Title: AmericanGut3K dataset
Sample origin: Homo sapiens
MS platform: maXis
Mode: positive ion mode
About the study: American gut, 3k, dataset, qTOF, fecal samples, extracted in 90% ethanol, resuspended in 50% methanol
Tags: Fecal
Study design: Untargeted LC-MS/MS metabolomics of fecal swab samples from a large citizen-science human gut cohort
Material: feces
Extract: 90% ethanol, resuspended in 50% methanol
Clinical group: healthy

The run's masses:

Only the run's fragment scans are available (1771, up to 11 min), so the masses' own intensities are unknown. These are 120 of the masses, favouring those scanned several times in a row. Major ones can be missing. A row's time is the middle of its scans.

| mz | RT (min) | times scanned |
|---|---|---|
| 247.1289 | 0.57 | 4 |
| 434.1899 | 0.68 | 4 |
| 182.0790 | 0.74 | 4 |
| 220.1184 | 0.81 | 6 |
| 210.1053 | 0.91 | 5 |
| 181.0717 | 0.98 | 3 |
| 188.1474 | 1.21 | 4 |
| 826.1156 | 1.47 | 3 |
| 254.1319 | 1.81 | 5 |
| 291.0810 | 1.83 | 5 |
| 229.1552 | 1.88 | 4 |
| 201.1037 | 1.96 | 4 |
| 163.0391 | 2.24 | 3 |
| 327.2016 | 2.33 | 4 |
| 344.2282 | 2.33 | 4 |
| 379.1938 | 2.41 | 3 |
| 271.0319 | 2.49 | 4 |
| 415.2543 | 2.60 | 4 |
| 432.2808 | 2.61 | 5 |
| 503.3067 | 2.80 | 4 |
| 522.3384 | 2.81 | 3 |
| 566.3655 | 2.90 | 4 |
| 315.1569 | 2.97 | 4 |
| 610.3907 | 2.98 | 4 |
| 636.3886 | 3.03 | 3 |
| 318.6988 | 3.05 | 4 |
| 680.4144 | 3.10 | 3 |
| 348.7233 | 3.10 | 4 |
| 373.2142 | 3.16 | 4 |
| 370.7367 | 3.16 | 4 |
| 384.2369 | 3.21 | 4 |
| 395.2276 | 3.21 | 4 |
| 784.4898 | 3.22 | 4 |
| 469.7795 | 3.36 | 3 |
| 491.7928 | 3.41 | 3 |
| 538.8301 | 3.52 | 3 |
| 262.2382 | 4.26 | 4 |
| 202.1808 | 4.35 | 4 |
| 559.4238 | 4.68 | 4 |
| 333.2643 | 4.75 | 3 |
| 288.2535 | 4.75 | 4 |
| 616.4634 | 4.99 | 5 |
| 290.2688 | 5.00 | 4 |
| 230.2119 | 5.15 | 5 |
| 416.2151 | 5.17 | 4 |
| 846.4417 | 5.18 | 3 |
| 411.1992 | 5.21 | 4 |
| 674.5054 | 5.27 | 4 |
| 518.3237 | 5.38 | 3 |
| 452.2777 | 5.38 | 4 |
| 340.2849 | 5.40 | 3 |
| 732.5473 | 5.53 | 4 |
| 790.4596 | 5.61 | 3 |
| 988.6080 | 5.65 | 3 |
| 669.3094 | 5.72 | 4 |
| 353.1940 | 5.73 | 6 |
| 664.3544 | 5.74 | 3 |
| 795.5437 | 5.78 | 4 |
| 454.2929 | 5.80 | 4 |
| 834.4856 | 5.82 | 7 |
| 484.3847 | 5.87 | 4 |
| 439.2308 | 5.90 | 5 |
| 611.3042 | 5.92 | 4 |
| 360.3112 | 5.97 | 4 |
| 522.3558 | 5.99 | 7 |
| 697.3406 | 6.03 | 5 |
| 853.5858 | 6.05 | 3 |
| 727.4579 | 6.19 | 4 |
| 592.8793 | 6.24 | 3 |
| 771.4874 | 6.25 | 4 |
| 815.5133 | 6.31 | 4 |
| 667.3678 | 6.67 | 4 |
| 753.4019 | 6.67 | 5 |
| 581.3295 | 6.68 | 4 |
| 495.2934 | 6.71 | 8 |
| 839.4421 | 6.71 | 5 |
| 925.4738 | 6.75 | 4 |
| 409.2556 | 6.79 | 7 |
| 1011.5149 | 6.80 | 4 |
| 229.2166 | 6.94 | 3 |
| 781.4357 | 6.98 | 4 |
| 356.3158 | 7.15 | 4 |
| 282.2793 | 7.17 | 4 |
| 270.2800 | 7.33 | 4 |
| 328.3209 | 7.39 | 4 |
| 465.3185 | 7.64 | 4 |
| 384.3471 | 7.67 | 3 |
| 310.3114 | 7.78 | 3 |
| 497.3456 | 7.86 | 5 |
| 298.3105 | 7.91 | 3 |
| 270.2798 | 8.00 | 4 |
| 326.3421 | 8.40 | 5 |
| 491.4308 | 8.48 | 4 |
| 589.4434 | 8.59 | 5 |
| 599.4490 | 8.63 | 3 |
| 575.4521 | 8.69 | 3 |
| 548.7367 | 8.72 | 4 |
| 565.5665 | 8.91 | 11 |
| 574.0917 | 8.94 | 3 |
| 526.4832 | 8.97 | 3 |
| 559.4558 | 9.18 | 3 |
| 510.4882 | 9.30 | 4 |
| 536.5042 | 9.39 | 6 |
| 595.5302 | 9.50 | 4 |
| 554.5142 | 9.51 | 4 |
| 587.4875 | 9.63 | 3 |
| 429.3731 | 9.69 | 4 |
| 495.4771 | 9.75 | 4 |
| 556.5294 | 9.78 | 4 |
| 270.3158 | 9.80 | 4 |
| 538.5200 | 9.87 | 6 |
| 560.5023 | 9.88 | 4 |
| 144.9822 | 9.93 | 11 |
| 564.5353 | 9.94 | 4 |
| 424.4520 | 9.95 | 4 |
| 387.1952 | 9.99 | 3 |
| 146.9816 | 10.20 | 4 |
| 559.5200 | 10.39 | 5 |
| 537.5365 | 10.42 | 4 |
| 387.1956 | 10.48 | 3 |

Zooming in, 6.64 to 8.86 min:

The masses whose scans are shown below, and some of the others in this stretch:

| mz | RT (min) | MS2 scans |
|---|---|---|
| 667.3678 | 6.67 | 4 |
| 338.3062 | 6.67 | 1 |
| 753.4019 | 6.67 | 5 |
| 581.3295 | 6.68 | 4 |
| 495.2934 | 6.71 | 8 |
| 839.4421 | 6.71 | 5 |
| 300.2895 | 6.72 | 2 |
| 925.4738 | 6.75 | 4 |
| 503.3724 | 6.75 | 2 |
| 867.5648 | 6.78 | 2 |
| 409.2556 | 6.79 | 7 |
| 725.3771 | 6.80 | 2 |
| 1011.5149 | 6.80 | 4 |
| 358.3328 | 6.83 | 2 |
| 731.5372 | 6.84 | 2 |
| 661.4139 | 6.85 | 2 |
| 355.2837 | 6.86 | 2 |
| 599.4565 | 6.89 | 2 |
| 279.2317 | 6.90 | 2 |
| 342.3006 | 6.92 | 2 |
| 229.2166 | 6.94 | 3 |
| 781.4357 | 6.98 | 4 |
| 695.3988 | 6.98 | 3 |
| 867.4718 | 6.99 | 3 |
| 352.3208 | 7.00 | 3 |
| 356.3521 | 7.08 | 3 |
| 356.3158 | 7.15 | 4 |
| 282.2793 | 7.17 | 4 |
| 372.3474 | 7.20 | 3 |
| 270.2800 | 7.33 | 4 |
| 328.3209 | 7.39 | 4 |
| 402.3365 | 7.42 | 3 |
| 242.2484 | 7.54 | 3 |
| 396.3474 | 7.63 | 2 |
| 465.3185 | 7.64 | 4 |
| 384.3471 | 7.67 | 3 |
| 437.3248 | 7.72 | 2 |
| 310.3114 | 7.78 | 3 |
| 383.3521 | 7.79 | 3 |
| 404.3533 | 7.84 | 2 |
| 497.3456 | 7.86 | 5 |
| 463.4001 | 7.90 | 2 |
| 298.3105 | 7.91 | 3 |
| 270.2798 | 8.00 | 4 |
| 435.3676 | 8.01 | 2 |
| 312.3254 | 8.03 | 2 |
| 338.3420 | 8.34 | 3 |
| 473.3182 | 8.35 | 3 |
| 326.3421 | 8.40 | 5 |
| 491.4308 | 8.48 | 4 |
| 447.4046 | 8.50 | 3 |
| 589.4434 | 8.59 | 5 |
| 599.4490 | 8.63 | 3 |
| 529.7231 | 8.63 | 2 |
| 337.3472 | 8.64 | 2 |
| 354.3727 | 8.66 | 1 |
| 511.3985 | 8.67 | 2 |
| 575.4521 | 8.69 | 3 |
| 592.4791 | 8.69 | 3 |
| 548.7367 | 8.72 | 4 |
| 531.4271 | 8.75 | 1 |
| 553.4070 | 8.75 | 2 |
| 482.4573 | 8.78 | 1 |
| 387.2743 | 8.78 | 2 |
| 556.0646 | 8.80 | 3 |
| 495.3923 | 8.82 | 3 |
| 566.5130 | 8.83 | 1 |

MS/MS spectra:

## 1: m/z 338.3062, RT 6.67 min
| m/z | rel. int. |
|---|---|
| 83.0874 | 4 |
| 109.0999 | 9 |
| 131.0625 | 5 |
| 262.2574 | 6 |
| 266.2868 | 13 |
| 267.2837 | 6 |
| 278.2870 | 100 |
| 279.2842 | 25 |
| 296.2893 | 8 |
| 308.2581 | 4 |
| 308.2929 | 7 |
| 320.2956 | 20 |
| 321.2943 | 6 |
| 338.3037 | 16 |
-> Tentative composition C21H40NO2+. A better scan would help confirm this. Some main peaks are unassigned, so the spectrum may be mixed.

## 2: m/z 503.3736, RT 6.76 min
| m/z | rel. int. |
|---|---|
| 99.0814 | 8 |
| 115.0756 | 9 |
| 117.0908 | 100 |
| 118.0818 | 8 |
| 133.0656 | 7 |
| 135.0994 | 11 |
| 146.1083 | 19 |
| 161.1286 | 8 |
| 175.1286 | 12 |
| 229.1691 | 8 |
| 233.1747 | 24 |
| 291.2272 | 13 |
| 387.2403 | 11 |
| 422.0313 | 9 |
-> Ion formula C31H51O5+; adduct and structure open. (p = 0.91).
Peak assignments: 99.0814: C6H11O+; 115.0756: C6H11O2+; 117.0908: C6H13O2+; 133.0656: C9H9O+; 146.1083: C11H14+•; 233.1747: C12H25O4+

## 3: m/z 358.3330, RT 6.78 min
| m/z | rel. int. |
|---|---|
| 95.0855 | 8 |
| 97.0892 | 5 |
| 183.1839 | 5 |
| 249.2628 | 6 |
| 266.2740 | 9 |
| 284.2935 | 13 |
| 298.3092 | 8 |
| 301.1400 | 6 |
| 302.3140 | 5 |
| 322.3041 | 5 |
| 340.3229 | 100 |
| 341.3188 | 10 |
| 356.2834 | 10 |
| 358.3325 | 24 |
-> Precursor loses H2O to 340.3229. Tentative formulas, best first: C21H44NO3+ 0.70. Top candidate: [M+H]+ of C21H43NO3. If C21H44NO3+: fragments: 340.3229 C21H42NO2+, 95.0855 C7H11+.

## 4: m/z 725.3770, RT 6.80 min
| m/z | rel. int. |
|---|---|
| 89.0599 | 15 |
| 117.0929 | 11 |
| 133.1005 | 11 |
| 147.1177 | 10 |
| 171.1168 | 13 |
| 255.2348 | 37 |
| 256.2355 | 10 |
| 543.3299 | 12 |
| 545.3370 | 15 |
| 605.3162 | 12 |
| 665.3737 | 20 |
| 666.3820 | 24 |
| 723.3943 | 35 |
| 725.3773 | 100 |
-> Fragments with one fitting formula: 171.1168 C13H15+, 147.1177 C11H15+, 89.0599 C4H9O2+. Commonly read as 89.0599 (polyethylene glycol unit), though other structures fit.

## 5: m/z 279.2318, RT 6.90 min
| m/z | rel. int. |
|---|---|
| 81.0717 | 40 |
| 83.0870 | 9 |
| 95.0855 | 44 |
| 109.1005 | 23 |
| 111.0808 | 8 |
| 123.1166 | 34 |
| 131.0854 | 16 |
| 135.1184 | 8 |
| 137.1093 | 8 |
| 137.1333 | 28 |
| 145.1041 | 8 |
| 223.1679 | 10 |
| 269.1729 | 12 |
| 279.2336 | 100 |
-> Ion formula C18H31O2+; adduct and structure open. (p = 1.00).
Peak assignments: 95.0855: C7H11+ (C11H20O2 lost); 109.1005: C8H13+ (C10H18O2 lost); 111.0808: C7H11O+ (C11H20O lost); 123.1166: C9H15+ (C9H16O2 lost); 131.0854: C10H11+; 137.1333: C10H17+ (C8H14O2 lost); 279.2336: precursor

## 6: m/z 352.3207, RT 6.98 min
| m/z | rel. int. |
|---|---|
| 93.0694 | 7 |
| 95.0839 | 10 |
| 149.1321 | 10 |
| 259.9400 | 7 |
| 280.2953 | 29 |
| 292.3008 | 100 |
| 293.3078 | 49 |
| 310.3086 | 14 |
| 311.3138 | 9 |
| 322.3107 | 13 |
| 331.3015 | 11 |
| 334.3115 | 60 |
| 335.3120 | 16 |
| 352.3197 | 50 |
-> Ion formula C22H42NO2+; adduct and structure open. (p = 0.97).
Peak assignments: 93.0694: C7H9+; 149.1321: C11H17+; 292.3008: C20H38N+ (C2H4O2 lost); 322.3107: C21H40NO+ (CH2O lost); 334.3115: C22H40NO+ (H2O lost); 352.3197: precursor

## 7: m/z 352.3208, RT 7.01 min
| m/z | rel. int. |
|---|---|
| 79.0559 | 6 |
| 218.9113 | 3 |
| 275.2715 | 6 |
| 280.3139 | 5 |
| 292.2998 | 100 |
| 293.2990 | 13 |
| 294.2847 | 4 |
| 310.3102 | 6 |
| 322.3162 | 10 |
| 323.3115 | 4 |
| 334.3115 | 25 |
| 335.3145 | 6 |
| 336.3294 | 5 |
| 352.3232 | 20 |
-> Ion formula C22H42NO2+; adduct and structure open. (p = 0.99).
Peak assignments: 292.2998: C20H38N+ (C2H4O2 lost); 310.3102: C20H40NO+ (C2H2O lost); 334.3115: C22H40NO+ (H2O lost); 352.3232: precursor

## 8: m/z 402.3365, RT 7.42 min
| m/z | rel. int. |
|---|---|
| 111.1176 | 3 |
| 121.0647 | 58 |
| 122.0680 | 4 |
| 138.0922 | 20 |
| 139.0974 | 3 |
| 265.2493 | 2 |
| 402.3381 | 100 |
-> Ion C26H44NO2+, likely [M+H]+ of C26H43NO2; structure open. (p = 0.90). Class: Phenols.
Peak assignments: 111.1176: C8H15+; 121.0647: C8H9O+; 138.0922: C8H12NO+; 402.3381: precursor

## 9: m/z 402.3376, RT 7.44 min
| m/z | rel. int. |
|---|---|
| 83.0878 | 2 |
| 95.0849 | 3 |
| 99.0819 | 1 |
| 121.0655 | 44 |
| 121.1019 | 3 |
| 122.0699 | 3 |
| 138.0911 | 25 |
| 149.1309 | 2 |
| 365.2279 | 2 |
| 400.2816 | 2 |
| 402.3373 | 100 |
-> Ion C26H44NO2+, likely [M+H]+ of C26H43NO2; structure open. (p = 0.90). Class: Phenols.
Peak assignments: 95.0849: C7H11+; 121.0655: C8H9O+; 121.1019: C9H13+; 138.0911: C8H12NO+; 402.3373: precursor

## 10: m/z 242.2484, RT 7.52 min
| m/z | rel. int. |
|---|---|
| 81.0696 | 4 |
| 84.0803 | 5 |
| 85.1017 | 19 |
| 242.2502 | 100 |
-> Ion formula C15H32NO+; adduct and structure open. (p = 0.96).
Peak assignments: 81.0696: C6H9+; 84.0803: C5H10N+ (C10H22O lost); 85.1017: C6H13+ (C9H19NO lost); 242.2502: precursor

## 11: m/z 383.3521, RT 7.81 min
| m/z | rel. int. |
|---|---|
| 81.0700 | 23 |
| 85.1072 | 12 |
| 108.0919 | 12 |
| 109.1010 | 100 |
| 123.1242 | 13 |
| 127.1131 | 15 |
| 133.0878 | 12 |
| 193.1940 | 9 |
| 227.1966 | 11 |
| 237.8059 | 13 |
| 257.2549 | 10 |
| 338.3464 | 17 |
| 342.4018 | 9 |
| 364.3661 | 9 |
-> Ion formula C24H47O3+; adduct and structure open. (p = 0.93).
Peak assignments: 81.0700: C6H9+; 109.1010: C8H13+

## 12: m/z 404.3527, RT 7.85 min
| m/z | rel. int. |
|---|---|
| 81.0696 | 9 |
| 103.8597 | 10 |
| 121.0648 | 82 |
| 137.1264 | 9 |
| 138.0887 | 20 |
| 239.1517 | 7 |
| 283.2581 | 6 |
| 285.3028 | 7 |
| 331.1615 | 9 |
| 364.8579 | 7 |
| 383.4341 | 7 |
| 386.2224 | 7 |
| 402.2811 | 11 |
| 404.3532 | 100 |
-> Ion formula C26H46NO2+; adduct and structure open. (p = 0.99).
Peak assignments: 81.0696: C6H9+; 121.0648: C8H9O+; 404.3532: precursor

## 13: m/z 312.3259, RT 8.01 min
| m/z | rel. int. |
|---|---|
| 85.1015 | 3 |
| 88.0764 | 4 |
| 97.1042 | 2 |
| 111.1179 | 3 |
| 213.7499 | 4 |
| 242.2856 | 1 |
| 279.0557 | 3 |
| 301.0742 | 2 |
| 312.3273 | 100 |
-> Ion formula C20H42NO+; adduct and structure open. (p = 0.93).
Possible structures for C20H41NO [M+H]+ (probability): 0.20 4-hexadecylmorpholine, CCCCCCCCCCCCCCCCN1CCOCC1; 0.12 Icosanamide, CCCCCCCCCCCCCCCCCCCC(N)=O; 0.05 N-(3-hexyldecyl)-2-methylpropanamide, CCCCCCCC(CCCCCC)CCNC(=O)C(C)C; 0.63 none of these
Peak assignments: 85.1015: C6H13+; 88.0764: C4H10NO+; 111.1179: C8H15+; 242.2856: C16H36N+ (C4H6O lost); 312.3273: precursor

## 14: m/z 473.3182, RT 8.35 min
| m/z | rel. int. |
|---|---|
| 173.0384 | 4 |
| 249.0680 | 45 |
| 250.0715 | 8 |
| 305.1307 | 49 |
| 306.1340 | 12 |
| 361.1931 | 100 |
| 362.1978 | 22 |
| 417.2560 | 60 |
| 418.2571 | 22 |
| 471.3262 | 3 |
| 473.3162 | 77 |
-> Ion C29H46O3P+, likely [M+H]+ of C29H45O3P; structure open. (p = 0.94). Class: Benzene and substituted derivatives.
Possible structures for C29H45O3P [M+H]+ (probability): 0.25 CC(C)(C)c1ccc(OP(C)(=O)Oc2ccc(C(C)(C)C)cc2C(C)(C)C)c(C(C)(C)C)c1; 0.14 bis(2,4-ditert-butylphenyl) methyl phosphite, COP(Oc1ccc(C(C)(C)C)cc1C(C)(C)C)Oc1ccc(C(C)(C)C)cc1C(C)(C)C; 0.11 Cc1cc(C(C)(C)C)c(OP(O)Oc2ccc(C(C)(C)C)cc2C(C)(C)C)c(C(C)(C)C)c1; 0.50 none of these
Peak assignments: 249.0680: C13H14O3P+; 305.1307: C17H22O3P+ (C12H24 lost); 361.1931: C21H30O3P+ (C8H16 lost); 417.2560: C25H38O3P+ (C4H8 lost); 473.3162: precursor

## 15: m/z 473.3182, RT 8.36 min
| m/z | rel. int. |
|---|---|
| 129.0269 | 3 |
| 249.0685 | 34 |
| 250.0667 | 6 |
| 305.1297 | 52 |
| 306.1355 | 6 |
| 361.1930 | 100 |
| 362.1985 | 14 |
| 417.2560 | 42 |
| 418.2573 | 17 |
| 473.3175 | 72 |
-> Ion C29H46O3P+, likely [M+H]+ of C29H45O3P; structure open. (p = 0.92). Class: Benzene and substituted derivatives.
Possible structures for C29H45O3P [M+H]+ (probability): 0.25 CC(C)(C)c1ccc(OP(C)(=O)Oc2ccc(C(C)(C)C)cc2C(C)(C)C)c(C(C)(C)C)c1; 0.14 bis(2,4-ditert-butylphenyl) methyl phosphite, COP(Oc1ccc(C(C)(C)C)cc1C(C)(C)C)Oc1ccc(C(C)(C)C)cc1C(C)(C)C; 0.11 Cc1cc(C(C)(C)C)c(OP(O)Oc2ccc(C(C)(C)C)cc2C(C)(C)C)c(C(C)(C)C)c1; 0.50 none of these
Peak assignments: 249.0685: C13H14O3P+; 305.1297: C17H22O3P+ (C12H24 lost); 361.1930: C21H30O3P+ (C8H16 lost); 417.2560: C25H38O3P+ (C4H8 lost); 473.3175: precursor

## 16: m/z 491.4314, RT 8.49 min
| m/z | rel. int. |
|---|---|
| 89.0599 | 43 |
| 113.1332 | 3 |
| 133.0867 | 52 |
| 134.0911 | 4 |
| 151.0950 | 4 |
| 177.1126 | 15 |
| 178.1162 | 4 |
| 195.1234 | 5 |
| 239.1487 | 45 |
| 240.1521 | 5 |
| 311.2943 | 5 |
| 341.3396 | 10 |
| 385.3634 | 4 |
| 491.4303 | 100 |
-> Ion C28H59O6+, likely [M+H]+ of C28H58O6; structure open. (p = 0.96). Class: Organooxygen compounds.
Possible structures for C28H58O6 [M+H]+ (probability): 0.46 2-[2-[2-[2-(2-octadecoxyethoxy)ethoxy]ethoxy]ethoxy]ethanol, CCCCCCCCCCCCCCCCCCOCCOCCOCCOCCOCCO; 0.54 none of these
Peak assignments: 113.1332: C8H17+; 195.1234: C8H19O5+; 239.1487: C10H23O6+; 491.4303: precursor

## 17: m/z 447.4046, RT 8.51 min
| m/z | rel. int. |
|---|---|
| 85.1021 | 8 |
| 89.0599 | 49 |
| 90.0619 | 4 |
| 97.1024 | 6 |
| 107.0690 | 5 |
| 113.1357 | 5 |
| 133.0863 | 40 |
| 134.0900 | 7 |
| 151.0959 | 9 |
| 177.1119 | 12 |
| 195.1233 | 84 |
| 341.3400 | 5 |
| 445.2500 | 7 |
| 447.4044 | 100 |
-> Ion C26H55O5+, likely [M+H]+ of C26H54O5; structure open. (p = 0.95).
Possible structures for C26H54O5 [M+H]+ (probability): 0.49 2-[2-[2-(2-octadecoxyethoxy)ethoxy]ethoxy]ethanol, CCCCCCCCCCCCCCCCCCOCCOCCOCCOCCO; 0.51 none of these
Peak assignments: 85.1021: C6H13+; 151.0959: C6H15O4+; 195.1233: C8H19O5+; 447.4044: precursor

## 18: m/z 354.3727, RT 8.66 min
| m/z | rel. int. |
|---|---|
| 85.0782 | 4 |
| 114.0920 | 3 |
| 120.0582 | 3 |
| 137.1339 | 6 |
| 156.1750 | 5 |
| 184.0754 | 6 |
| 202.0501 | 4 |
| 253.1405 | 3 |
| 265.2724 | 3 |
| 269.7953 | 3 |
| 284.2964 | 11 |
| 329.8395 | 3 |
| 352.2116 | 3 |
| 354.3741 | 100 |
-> Fragments with one fitting formula: 156.1750 C10H22N+, 114.0920 C6H12NO+.

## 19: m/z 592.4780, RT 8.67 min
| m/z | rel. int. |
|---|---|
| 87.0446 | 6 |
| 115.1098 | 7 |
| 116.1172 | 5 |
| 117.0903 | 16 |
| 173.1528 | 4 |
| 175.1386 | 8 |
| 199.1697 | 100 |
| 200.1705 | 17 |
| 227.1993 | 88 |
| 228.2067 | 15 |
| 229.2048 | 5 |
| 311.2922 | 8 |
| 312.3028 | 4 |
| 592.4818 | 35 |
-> Tentative composition C32H66NO8+. This ion alone may not settle the call.

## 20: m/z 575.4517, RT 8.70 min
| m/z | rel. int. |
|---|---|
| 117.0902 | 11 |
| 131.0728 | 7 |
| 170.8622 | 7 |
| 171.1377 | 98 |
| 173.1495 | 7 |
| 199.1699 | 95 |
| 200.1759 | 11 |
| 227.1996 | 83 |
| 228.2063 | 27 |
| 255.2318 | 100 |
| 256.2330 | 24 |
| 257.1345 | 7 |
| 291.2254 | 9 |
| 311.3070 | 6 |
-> Ion formula C32H63O8+; adduct and structure open. A better scan would help confirm this. (p = 0.92).
Possible structures for C32H62O8 [M+H]+ (probability): 0.10 CCCCCCCCCCCC(=O)OCCOCCOCCOCCOCCOC(=O)CCCCCCCCC; 0.90 none of these
Peak assignments: 171.1377: C10H19O2+; 199.1699: C12H23O2+; 255.2318: C16H31O2+

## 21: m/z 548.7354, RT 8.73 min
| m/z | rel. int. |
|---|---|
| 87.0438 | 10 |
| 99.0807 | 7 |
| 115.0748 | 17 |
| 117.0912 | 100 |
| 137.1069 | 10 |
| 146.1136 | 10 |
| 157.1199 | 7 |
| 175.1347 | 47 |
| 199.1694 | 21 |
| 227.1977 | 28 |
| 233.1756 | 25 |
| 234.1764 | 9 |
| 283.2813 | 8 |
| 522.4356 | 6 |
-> Fragments with one fitting formula: 137.1069 C8H13N2+, 117.0912 C6H13O2+, 99.0807 C6H11O+, 87.0438 C4H7O2+.

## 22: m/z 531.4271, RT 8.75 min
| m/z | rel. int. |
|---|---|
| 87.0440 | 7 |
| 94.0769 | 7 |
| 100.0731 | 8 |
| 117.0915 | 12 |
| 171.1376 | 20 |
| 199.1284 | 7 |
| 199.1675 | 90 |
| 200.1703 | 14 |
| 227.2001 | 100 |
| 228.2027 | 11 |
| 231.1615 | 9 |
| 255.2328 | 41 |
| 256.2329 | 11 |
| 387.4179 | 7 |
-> Tentative composition C30H59O7+. A better scan would help confirm this. (p = 0.88).
Possible structures for C30H58O7 [M+H]+ (probability): 0.15 CCCCCCCCC(=O)OCC(C)OCC(C)OCC(C)OCC(C)OC(=O)CCCCCCCC; 0.13 CC(C)CCCCCC(=O)OCC(C)OCC(C)OCC(C)OCC(C)OC(=O)CCCCCC(C)C; 0.72 none of these
Peak assignments: 87.0440: C4H7O2+; 117.0915: C6H13O2+; 171.1376: C10H19O2+; 227.2001: C14H27O2+; 255.2328: C16H31O2+

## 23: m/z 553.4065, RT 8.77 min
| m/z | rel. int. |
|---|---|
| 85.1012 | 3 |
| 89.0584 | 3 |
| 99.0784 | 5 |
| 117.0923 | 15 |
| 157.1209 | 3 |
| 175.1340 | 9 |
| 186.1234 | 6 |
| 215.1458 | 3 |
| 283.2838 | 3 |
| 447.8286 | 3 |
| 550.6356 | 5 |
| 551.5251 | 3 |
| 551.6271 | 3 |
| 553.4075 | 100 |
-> Tentative composition C30H58NaO7+. This ion alone may not settle the call.

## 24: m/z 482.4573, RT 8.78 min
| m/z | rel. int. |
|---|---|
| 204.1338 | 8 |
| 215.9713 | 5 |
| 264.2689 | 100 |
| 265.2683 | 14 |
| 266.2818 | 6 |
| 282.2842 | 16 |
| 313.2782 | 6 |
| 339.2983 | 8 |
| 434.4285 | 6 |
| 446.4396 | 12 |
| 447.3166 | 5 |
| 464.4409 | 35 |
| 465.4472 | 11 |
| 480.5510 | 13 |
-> Tentative composition C30H60NO3+. This ion alone may not settle the call.

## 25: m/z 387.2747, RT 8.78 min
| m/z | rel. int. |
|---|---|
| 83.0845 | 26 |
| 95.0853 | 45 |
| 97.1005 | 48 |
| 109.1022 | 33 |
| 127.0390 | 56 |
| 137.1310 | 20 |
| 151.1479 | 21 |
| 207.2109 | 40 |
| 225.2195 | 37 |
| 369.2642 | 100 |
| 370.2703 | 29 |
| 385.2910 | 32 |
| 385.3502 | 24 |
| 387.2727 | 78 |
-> Tentative composition C21H39O6+. (p = 0.81).
Peak assignments: 95.0853: C7H11+; 97.1005: C7H13+; 109.1022: C8H13+; 127.0390: C6H7O3+; 151.1479: C11H19+; 207.2109: C15H27+ (C6H12O6 lost); 369.2642: C21H37O5+ (H2O lost); 387.2727: precursor

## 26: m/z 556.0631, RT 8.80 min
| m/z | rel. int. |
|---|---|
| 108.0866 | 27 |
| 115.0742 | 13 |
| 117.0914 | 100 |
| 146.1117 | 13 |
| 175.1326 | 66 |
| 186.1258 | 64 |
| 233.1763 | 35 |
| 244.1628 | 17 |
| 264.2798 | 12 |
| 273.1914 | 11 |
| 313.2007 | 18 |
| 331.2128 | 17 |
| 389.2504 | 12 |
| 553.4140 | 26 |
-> Fragments with one fitting formula: 117.0914 C6H13O2+.

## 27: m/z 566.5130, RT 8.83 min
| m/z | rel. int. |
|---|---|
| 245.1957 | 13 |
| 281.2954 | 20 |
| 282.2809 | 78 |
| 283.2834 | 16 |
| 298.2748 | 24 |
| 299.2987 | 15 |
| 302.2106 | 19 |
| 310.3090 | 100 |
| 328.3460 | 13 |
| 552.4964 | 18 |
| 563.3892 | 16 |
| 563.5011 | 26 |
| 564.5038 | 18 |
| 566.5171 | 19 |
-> Tentative composition C35H68NO4+. A better scan would help confirm this.

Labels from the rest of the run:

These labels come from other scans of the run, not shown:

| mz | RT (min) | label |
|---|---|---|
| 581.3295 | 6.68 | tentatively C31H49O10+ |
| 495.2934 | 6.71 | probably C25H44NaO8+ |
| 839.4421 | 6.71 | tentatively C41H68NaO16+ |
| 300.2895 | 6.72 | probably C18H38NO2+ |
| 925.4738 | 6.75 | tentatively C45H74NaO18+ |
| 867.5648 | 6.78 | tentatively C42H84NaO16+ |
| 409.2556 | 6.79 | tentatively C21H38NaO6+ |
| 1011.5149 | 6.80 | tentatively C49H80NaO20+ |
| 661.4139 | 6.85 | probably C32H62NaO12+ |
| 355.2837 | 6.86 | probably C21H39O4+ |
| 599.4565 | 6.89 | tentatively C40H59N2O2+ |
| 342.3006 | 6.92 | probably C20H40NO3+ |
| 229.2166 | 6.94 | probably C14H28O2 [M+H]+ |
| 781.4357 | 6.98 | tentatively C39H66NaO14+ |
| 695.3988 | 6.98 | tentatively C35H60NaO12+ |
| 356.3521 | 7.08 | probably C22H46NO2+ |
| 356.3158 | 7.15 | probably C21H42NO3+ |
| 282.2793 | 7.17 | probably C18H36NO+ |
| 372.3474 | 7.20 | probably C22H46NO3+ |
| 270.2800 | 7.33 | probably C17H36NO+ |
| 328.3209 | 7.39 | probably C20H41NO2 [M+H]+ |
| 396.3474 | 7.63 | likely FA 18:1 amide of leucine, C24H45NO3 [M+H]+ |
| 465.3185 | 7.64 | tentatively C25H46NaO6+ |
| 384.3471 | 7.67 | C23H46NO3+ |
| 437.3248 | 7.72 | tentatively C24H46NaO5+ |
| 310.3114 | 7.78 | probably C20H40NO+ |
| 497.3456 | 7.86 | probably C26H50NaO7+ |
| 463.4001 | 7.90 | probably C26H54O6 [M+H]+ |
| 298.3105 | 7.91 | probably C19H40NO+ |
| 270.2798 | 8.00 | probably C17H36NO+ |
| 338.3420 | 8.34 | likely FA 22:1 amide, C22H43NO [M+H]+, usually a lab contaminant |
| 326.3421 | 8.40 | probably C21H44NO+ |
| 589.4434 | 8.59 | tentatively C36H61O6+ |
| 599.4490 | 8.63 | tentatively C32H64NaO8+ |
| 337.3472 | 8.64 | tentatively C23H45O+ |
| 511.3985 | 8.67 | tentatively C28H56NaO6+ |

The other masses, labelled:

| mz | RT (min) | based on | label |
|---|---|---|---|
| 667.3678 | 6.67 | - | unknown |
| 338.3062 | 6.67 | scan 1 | tentatively C21H40NO2+ (the spectrum may be mixed) |
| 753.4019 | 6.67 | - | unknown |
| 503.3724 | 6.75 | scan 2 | C31H51O5+ |
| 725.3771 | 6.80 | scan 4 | unknown |
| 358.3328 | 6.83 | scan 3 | unknown |
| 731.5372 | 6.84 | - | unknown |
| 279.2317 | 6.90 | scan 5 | C18H31O2+ |
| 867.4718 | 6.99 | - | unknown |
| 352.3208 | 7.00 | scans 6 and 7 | C22H42NO2+ |
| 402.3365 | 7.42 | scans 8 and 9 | probably C26H43NO2 [M+H]+ |
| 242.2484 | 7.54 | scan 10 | C15H32NO+ |
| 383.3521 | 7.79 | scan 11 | C24H47O3+ |
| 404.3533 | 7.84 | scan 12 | C26H46NO2+ |
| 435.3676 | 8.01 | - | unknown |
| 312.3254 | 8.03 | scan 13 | C20H42NO+ |
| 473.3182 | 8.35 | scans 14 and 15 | probably C29H45O3P [M+H]+ |
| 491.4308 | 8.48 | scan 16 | probably C28H58O6 [M+H]+ |
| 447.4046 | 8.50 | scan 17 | probably C26H54O5 [M+H]+ |
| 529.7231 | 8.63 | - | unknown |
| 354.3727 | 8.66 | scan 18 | unknown |
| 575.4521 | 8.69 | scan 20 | probably C32H63O8+ |
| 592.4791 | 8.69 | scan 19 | tentatively C32H66NO8+ |
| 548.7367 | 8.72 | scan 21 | unknown |
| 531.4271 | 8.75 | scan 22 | tentatively C30H59O7+ |
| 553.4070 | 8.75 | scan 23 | tentatively C30H58NaO7+ |
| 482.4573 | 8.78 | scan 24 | tentatively C30H60NO3+ |
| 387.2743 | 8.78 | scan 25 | tentatively C21H39O6+ |
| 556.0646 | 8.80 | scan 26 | unknown |
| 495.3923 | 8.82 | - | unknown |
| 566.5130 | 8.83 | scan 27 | tentatively C35H68NO4+ |